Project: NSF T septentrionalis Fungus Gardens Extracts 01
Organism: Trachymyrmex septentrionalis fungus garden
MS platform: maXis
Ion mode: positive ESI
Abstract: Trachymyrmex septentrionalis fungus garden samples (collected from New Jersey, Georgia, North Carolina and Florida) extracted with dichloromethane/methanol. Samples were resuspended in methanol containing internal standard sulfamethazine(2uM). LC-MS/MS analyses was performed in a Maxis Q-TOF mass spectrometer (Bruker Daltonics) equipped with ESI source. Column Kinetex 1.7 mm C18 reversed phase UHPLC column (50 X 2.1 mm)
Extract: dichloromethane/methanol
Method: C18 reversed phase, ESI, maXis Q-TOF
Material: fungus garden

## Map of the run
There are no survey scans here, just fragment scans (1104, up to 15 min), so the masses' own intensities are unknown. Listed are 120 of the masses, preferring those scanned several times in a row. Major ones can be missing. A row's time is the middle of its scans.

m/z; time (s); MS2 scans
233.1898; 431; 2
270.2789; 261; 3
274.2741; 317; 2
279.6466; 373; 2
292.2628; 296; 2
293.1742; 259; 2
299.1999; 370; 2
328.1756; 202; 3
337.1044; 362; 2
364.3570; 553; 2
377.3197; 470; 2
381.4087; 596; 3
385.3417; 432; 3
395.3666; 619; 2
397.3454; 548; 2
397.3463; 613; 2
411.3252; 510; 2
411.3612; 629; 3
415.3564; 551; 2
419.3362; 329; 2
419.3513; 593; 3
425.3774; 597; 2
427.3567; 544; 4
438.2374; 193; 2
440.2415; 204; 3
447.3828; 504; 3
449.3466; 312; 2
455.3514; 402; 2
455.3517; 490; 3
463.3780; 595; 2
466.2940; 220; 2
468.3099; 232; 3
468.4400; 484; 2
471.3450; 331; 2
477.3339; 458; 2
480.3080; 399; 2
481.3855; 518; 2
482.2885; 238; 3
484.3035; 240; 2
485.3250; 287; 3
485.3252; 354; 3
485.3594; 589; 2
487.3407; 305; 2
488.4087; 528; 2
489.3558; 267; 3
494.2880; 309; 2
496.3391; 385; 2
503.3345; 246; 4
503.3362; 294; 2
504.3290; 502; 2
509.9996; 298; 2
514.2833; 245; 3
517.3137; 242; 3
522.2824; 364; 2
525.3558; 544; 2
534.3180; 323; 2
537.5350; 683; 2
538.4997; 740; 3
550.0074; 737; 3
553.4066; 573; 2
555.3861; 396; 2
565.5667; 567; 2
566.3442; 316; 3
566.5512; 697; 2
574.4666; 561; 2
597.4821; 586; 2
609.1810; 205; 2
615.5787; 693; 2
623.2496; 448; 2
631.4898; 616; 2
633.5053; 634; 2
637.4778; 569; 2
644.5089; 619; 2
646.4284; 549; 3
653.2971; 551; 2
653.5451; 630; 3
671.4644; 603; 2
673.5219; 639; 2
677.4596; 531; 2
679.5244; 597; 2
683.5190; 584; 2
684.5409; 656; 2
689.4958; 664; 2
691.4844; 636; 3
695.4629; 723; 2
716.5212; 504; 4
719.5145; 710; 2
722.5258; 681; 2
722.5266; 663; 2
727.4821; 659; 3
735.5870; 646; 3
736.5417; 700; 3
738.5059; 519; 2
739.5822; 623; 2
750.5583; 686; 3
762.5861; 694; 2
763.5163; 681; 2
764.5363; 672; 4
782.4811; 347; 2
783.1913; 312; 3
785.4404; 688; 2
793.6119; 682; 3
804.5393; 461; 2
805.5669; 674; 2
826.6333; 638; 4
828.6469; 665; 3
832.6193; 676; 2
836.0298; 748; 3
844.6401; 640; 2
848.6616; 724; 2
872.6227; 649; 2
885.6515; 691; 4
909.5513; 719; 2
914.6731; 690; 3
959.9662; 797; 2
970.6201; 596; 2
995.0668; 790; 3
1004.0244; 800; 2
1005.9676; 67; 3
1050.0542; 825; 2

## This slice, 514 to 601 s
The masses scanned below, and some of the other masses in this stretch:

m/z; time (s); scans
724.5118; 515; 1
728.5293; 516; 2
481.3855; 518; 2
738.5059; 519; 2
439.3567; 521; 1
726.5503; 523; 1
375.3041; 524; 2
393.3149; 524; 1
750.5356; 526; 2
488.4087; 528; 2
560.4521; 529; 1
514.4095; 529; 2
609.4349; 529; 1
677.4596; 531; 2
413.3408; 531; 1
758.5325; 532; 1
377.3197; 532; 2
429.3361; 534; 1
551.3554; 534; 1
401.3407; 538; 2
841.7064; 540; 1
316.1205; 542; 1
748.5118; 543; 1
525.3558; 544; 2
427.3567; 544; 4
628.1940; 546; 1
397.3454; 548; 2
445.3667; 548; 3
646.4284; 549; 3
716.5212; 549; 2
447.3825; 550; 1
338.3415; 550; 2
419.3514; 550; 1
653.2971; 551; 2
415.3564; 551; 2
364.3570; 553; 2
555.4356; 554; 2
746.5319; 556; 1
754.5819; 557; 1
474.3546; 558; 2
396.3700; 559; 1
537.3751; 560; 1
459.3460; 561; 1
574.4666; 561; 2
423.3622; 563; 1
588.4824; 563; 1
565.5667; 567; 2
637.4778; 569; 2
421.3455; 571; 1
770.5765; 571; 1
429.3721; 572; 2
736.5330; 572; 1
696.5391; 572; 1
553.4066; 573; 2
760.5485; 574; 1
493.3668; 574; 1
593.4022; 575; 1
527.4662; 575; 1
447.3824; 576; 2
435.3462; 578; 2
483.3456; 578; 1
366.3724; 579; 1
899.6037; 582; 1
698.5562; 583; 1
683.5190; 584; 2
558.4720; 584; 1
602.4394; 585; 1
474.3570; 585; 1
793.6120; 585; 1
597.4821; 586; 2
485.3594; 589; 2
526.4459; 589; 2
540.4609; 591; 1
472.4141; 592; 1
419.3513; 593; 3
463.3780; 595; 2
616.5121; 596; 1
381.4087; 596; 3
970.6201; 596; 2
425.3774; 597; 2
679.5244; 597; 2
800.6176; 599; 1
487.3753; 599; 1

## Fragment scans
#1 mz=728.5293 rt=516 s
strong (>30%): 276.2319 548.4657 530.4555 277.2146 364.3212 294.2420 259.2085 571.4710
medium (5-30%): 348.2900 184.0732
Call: Likely the lipid HexCer 34:3;O4 (C40H73NO10, [M+H]+).
Annotated peaks:
m/z 276.2319 C18H30NO+
m/z 277.2146 C18H29O2+
m/z 294.2420 C18H32NO2+
m/z 348.2900 C22H38NO2+
m/z 364.3212 C23H42NO2+
m/z 530.4555 C34H60NO3+
m/z 548.4657 C34H62NO4+
m/z 571.4710 C37H63O4+

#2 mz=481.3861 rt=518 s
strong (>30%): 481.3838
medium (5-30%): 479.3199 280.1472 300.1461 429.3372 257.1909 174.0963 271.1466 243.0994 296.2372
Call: Tentative composition C27H54NaO5+. Another ion of the same compound would help confirm this. Much of the strong signal is not assigned to this ion.

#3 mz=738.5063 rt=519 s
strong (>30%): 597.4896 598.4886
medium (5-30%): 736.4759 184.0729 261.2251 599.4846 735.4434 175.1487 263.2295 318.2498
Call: The ion is C41H73NO8P+. Likely class: Glycerophospholipids.
Annotated peaks:
m/z 175.1487 C13H19+
m/z 184.0729 C5H15NO4P+
m/z 597.4896 C39H65O4+

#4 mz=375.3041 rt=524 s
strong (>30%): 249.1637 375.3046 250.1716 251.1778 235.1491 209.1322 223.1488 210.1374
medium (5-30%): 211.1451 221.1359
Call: Tentative composition C28H39+. A better scan would help confirm this.
Annotated peaks:
m/z 209.1322 C16H17+
m/z 223.1488 C17H19+
m/z 235.1491 C18H19+
m/z 249.1637 C19H21+
m/z 250.1716 C19H22+•
m/z 375.3046 C28H39+ precursor

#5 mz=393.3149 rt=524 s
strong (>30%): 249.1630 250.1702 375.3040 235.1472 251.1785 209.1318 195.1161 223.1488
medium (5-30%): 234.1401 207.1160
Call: Tentative composition C28H41O+.
Annotated peaks:
m/z 195.1161 C15H15+
m/z 207.1160 C16H15+
m/z 209.1318 C16H17+
m/z 223.1488 C17H19+
m/z 234.1401 C18H18+•
m/z 235.1472 C18H19+
m/z 249.1630 C19H21+
m/z 250.1702 C19H22+•
m/z 251.1785 C19H23+
m/z 375.3040 C28H39+

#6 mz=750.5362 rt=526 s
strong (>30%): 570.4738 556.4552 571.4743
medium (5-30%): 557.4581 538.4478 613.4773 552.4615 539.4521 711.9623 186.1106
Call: Precursor loses C6H12O6 to 570.4738. No confident formula. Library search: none.

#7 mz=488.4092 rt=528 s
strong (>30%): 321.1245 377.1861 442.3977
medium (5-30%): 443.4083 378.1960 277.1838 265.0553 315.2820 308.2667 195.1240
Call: Tentative composition C31H54NO3+. A better scan would help confirm this. Much of the strong signal is not assigned to this ion.

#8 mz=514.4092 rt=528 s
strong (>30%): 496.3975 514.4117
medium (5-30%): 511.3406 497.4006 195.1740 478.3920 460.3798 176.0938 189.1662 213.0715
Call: The ion is C29H56NO6+.
Annotated peaks:
m/z 195.1740 C13H23O+
m/z 460.3798 C29H50NO3+
m/z 496.3975 C29H54NO5+
m/z 514.4117 C29H56NO6+ precursor

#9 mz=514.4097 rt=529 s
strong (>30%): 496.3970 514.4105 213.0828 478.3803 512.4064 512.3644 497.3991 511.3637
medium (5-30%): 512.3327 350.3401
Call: Tentative composition C29H56NO6+. Much of the strong signal is not assigned to this ion.

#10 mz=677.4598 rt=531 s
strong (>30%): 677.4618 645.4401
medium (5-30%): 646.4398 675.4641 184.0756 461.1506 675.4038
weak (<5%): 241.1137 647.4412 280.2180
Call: Tentative composition C37H66NaO9+. A better scan would help confirm this.

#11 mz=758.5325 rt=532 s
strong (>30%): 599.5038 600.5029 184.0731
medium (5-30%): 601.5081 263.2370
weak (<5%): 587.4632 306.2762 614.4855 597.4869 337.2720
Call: Tentative composition C41H77NO9P+.
Annotated peaks:
m/z 184.0731 C5H15NO4P+
m/z 263.2370 C18H31O+
m/z 599.5038 C39H67O4+

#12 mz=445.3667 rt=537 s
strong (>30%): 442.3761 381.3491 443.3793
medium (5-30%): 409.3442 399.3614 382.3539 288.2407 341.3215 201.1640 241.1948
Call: Tentative composition C29H49O3+. Much of the strong signal is not assigned to this ion.

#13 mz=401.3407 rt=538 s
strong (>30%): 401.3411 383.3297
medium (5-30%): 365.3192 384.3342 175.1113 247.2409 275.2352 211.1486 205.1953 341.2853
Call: The ion is C27H45O2+.
Possible structures for C27H44O2 [M+H]+ (probability):
alfacalcidol, C=C1C(=CC=C2CCCC3(C)C2CCC3C(C)CCCC(C)C)CC(O)CC1O: 0.31
Calcidiol, C=C1CCC(O)CC1=CC=C1CCCC2(C)C1CCC2C(C)CCCC(C)(C)O: 0.21
cholesta-5,7-dien-3beta,25-diol, CC(CCCC(C)(C)O)C1CCC2C3=CC=C4CC(O)CCC4(C)C3CCC21C: 0.10
not listed: 0.38
Annotated peaks:
m/z 175.1113 C12H15O+
m/z 205.1953 C15H25+
m/z 211.1486 C16H19+
m/z 247.2409 C18H31+
m/z 365.3192 C27H41+
m/z 383.3297 C27H43O+
m/z 401.3411 C27H45O2+ precursor

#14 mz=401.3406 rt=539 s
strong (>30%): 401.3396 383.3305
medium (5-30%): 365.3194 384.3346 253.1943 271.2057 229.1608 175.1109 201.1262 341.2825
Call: The ion is C27H45O2+.
Annotated peaks:
m/z 175.1109 C12H15O+
m/z 201.1262 C14H17O+
m/z 271.2057 C19H27O+
m/z 341.2825 C24H37O+
m/z 365.3194 C27H41+
m/z 383.3305 C27H43O+
m/z 401.3396 C27H45O2+ precursor

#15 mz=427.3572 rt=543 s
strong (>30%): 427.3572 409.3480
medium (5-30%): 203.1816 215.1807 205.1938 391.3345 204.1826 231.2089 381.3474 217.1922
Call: The ion is C29H47O2+.

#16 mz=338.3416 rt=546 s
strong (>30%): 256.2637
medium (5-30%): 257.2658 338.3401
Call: [M+H]+ of C22H43NO; probably N-cyclohexylhexadecanamide, CCCCCCCCCCCCCCCC(=O)NC1CCCCC1 or a near isomer. Likely class: Fatty Acyls.
Annotated peaks:
m/z 256.2637 C16H34NO+
m/z 338.3401 C22H44NO+ precursor

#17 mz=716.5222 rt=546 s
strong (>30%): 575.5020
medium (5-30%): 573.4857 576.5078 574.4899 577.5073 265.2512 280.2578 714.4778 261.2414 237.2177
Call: Fragments are those of a phosphatidylethanolamine. Mass fits PE 34:2, C39H74NO8P, as [M+H]+.
Annotated peaks:
m/z 261.2414 C15H33O3+
m/z 265.2512 C18H33O+
m/z 573.4857 C37H65O4+
m/z 575.5020 C37H67O4+

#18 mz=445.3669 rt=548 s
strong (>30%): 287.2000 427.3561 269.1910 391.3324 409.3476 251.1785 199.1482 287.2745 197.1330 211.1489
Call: The ion is C29H49O3+.

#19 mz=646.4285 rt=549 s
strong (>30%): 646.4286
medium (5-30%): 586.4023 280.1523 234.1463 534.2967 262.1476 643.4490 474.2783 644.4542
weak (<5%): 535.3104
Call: Tentative composition C35H61NNaO8+. A better scan would help confirm this.

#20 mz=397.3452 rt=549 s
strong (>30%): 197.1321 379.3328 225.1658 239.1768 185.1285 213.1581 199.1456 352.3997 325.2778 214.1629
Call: Tentative composition C28H45O+.

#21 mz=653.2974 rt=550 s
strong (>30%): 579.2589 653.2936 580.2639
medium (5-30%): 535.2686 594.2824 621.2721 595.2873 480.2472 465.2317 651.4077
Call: Likely formula C37H40N4O7 ([M+H]+, ion C37H41N4O7+).
Possible structures for C37H40N4O7 [M+H]+ (probability):
C=Cc1c2[nH]c(c1C)C=C1N=C(C(=C(O)C(=O)OC)C3=NC(=CC4=NC(=C2)C(C)=C4CC)C(C)=C3C(=O)OC)C(CCC(=O)OC)C1C: 0.13
not listed: 0.87
Annotated peaks:
m/z 480.2472 C27H34N3O5+
m/z 579.2589 C34H35N4O5+
m/z 621.2721 C36H37N4O6+
m/z 653.2936 C37H41N4O7+ precursor

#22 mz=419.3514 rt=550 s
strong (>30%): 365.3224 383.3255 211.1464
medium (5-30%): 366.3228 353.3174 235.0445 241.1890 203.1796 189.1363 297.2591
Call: Likely formula C27H46O3 ([M+H]+, ion C27H47O3+). Much of the strong signal is not assigned to this ion.

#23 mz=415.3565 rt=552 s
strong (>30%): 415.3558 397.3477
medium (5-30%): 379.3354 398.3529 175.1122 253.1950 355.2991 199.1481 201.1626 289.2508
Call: Likely formula C28H46O2 ([M+H]+, ion C28H47O2+).
Annotated peaks:
m/z 175.1122 C12H15O+
m/z 199.1481 C15H19+
m/z 201.1626 C15H21+
m/z 355.2991 C25H39O+
m/z 379.3354 C28H43+
m/z 397.3477 C28H45O+
m/z 415.3558 C28H47O2+ precursor

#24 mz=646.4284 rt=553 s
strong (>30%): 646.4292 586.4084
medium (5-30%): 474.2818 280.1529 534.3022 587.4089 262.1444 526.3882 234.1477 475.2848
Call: Tentative composition C35H61NNaO8+.
Annotated peaks:
m/z 234.1477 C14H20NO2+
m/z 262.1444 C15H20NO3+
m/z 474.2818 C25H41NNaO6+
m/z 534.3022 C27H45NNaO8+
m/z 586.4084 C33H57NNaO6+
m/z 646.4292 C35H61NNaO8+ precursor

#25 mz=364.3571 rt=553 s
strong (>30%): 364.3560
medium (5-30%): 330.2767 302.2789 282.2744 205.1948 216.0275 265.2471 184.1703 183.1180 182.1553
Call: Tentative composition C24H46NO+. A better scan would help confirm this.

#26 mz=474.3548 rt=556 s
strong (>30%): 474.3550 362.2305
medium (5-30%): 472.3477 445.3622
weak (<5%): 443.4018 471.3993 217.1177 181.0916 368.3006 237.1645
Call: Tentative composition C29H48NO4+. A better scan would help confirm this.
Annotated peaks:
m/z 237.1645 C18H21+
m/z 362.2305 C21H32NO4+

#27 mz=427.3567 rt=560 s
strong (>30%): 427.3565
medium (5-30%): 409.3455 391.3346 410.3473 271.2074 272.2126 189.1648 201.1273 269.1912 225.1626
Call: The ion is C29H47O2+.

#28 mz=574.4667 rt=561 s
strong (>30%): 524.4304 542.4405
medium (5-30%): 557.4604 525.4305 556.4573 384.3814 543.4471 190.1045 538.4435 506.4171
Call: Tentative composition C32H64NO7+.
Annotated peaks:
m/z 384.3814 C24H50NO2+
m/z 524.4304 C31H58NO5+
m/z 538.4435 C32H60NO5+
m/z 542.4405 C31H60NO6+
m/z 556.4573 C32H62NO6+

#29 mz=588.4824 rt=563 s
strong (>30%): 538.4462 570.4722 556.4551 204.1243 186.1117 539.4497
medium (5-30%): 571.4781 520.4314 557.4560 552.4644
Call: Likely formula C33H65NO7 ([M+H]+, ion C33H66NO7+).
Annotated peaks:
m/z 186.1117 C9H16NO3+
m/z 538.4462 C32H60NO5+
m/z 552.4644 C33H62NO5+
m/z 556.4551 C32H62NO6+
m/z 570.4722 C33H64NO6+

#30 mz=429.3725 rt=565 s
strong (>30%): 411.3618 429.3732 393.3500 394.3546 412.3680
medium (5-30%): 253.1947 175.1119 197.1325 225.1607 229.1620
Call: Likely formula C29H48O2 ([M+H]+, ion C29H49O2+). Likely class: Steroids and steroid derivatives.
Annotated peaks:
m/z 175.1119 C12H15O+
m/z 197.1325 C15H17+
m/z 393.3500 C29H45+
m/z 411.3618 C29H47O+
m/z 429.3732 C29H49O2+ precursor

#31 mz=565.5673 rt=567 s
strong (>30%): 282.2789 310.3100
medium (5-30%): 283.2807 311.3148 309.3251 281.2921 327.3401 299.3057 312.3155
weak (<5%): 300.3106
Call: [M+H]+ of C36H72N2O2; probably N-[2-(hexadecanoylamino)ethyl]octadecanamide, CCCCCCCCCCCCCCCCCC(=O)NCCNC(=O)CCCCCCCCCCCCCCC or a near isomer. A better scan would help confirm this.
Annotated peaks:
m/z 282.2789 C18H36NO+
m/z 299.3057 C18H39N2O+
m/z 309.3251 C20H41N2+
m/z 310.3100 C20H40NO+

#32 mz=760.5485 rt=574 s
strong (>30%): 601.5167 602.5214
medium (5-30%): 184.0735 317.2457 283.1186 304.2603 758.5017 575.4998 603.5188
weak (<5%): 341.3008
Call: Likely formula C41H78NO9P ([M+H]+, ion C41H79NO9P+). Likely class: Glycerophospholipids.
Annotated peaks:
m/z 184.0735 C5H15NO4P+
m/z 283.1186 C14H19O6+
m/z 317.2457 C21H33O2+
m/z 601.5167 C39H69O4+

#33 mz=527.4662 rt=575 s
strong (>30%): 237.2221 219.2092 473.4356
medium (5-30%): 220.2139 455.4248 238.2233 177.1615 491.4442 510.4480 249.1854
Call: The ion is C32H63O5+.
Possible structures for C32H62O5 [M+H]+ (probability):
16-(16-hydroxyhexadecanoyloxy)hexadecanoic acid, O=C(O)CCCCCCCCCCCCCCCOC(=O)CCCCCCCCCCCCCCCO: 0.10
not listed: 0.90
Annotated peaks:
m/z 237.2221 C16H29O+
m/z 249.1854 C16H25O2+
m/z 455.4248 C32H55O+
m/z 473.4356 C32H57O2+
m/z 491.4442 C32H59O3+

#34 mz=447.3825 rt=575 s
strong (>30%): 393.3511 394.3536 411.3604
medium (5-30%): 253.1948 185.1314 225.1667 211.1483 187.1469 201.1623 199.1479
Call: The ion is C29H51O3+. A better scan would help confirm this.
Possible structures (probability):
CC(CCC(C)C1C(O)CC2C3CCC4CC(O)CCC4(C)C3CC(O)C21C)C1CC1C as [M+H]+: 0.09
3,7,16-Trihydroxystigmast-5-ene, CCC(CCC(C)C1C(O)CC2C3C(O)C=C4CC(O)CCC4(C)C3CCC21C)C(C)C as [M+H]+: 0.05
24-ethyl-5alpha-cholest-25-en-3alpha,12alpha,16alpha-triol, C=C(C)C(CC)CCC(C)C1C(O)CC2C3CCC4CC(O)CCC4(C)C3CC(O)C21C as [M+H]+: 0.04
CC(CCC(C)(O)C1CCC2C3CCC4CC(O)CCC4(C)C3CC(O)C21C)C1CC1C as [M+H]+: 0.04
CCC(O)(CCC(C)C1CCC2C3C(O)CC4CC(O)CCC4(C)C3CC(O)C12C)C(C)C as [M+H-H2O]+: 0.04
not listed: 0.74
Annotated peaks:
m/z 185.1314 C14H17+
m/z 199.1479 C15H19+
m/z 211.1483 C16H19+
m/z 393.3511 C29H45+
m/z 411.3604 C29H47O+

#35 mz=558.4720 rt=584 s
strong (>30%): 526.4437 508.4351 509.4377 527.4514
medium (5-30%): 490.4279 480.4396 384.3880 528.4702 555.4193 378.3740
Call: Tentative composition C32H64NO6+.
Annotated peaks:
m/z 378.3740 C25H48NO+
m/z 480.4396 C30H58NO3+
m/z 508.4351 C31H58NO4+
m/z 526.4437 C31H60NO5+

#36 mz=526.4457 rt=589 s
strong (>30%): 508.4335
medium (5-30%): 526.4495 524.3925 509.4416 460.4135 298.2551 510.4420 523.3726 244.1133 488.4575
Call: Tentative composition C31H60NO5+.

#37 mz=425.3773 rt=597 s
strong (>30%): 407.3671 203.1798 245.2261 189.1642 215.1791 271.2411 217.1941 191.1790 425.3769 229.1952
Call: The ion is C30H49O+.
Annotated peaks:
m/z 189.1642 C14H21+
m/z 191.1790 C14H23+
m/z 203.1798 C15H23+
m/z 215.1791 C16H23+
m/z 217.1941 C16H25+
m/z 229.1952 C17H25+
m/z 245.2261 C18H29+
m/z 271.2411 C20H31+
m/z 407.3671 C30H47+
m/z 425.3769 C30H49O+ precursor

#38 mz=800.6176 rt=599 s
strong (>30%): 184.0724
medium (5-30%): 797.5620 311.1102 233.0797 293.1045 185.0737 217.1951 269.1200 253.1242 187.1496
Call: Tentative composition C45H87NO8P+.
Annotated peaks:
m/z 184.0724 C5H15NO4P+
m/z 217.1951 C16H25+
m/z 233.0797 C13H13O4+

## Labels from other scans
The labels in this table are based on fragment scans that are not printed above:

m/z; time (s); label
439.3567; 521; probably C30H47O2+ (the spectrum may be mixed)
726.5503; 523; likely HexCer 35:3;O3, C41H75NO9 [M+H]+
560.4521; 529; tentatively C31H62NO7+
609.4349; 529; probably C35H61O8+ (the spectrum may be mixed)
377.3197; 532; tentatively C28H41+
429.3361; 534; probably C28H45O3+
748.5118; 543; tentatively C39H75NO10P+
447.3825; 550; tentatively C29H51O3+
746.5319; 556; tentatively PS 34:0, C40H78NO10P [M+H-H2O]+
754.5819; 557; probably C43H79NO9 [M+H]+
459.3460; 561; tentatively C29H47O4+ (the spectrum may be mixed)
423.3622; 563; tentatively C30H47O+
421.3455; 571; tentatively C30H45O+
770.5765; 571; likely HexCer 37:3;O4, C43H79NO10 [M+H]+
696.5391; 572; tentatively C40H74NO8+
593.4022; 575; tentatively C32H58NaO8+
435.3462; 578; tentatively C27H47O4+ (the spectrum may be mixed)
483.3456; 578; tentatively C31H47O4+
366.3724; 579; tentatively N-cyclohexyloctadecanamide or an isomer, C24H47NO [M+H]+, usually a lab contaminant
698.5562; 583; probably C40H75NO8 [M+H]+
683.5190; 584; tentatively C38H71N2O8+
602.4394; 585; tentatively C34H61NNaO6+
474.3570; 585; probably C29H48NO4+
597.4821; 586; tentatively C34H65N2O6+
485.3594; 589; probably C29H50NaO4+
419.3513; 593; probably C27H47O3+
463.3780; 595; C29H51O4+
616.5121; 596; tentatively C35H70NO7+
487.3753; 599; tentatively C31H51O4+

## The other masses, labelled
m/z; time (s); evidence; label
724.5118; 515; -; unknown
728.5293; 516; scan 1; likely HexCer 34:3;O4, C40H73NO10 [M+H]+
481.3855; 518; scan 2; tentatively C27H54NaO5+ (the spectrum may be mixed)
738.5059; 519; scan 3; C41H73NO8P+
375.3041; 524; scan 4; tentatively C28H39+
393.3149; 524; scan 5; tentatively C28H41O+
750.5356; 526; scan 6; unknown
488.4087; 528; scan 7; tentatively C31H54NO3+ (the spectrum may be mixed)
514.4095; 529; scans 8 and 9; C29H56NO6+
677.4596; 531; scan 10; tentatively C37H66NaO9+
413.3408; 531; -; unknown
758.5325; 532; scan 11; tentatively C41H77NO9P+
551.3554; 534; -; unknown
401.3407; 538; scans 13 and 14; C27H45O2+
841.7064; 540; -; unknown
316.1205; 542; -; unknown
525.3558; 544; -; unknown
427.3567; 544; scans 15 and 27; probably C29H47O2+
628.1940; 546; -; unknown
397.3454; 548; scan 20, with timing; probably [M+H-H2O]+ of the molecule that gives 415.3564 (C28H46O2)
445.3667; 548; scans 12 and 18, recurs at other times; tentatively C29H49O3+ (the spectrum may be mixed) (perhaps background, or a peak's tail)
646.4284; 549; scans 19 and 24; tentatively C35H61NNaO8+
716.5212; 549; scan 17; PE 34:2, C39H74NO8P [M+H]+
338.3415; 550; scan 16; likely N-cyclohexylhexadecanamide or an isomer, C22H43NO [M+H]+, usually a lab contaminant
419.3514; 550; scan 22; probably C27H46O3 [M+H]+ (the spectrum may be mixed)
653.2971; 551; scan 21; probably C37H40N4O7 [M+H]+
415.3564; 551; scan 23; probably C28H46O2 [M+H]+
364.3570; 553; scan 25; tentatively C24H46NO+
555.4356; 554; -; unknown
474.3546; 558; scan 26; tentatively C29H48NO4+
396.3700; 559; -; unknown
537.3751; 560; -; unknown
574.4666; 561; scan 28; tentatively C32H64NO7+
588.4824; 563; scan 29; probably C33H65NO7 [M+H]+
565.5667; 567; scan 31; likely N-[2-(hexadecanoylamino)ethyl]octadecanamide or an isomer, C36H72N2O2 [M+H]+, usually a lab contaminant
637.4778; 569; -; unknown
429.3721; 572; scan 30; probably C29H48O2 [M+H]+
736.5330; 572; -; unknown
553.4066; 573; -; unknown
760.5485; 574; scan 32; probably C41H78NO9P [M+H]+
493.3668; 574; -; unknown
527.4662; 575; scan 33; C32H63O5+
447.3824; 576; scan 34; probably C29H51O3+
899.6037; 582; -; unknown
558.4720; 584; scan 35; tentatively C32H64NO6+
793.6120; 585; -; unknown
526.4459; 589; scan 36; tentatively C31H60NO5+
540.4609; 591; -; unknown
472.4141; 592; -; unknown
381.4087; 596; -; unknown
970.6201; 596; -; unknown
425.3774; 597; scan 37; C30H49O+
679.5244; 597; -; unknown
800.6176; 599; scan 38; tentatively C45H87NO8P+

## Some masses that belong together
- At 551 s, 2 masses probably come from one molecule, C28H46O2: 415.3564 [M+H]+ and 397.3454 [M+H-H2O]+.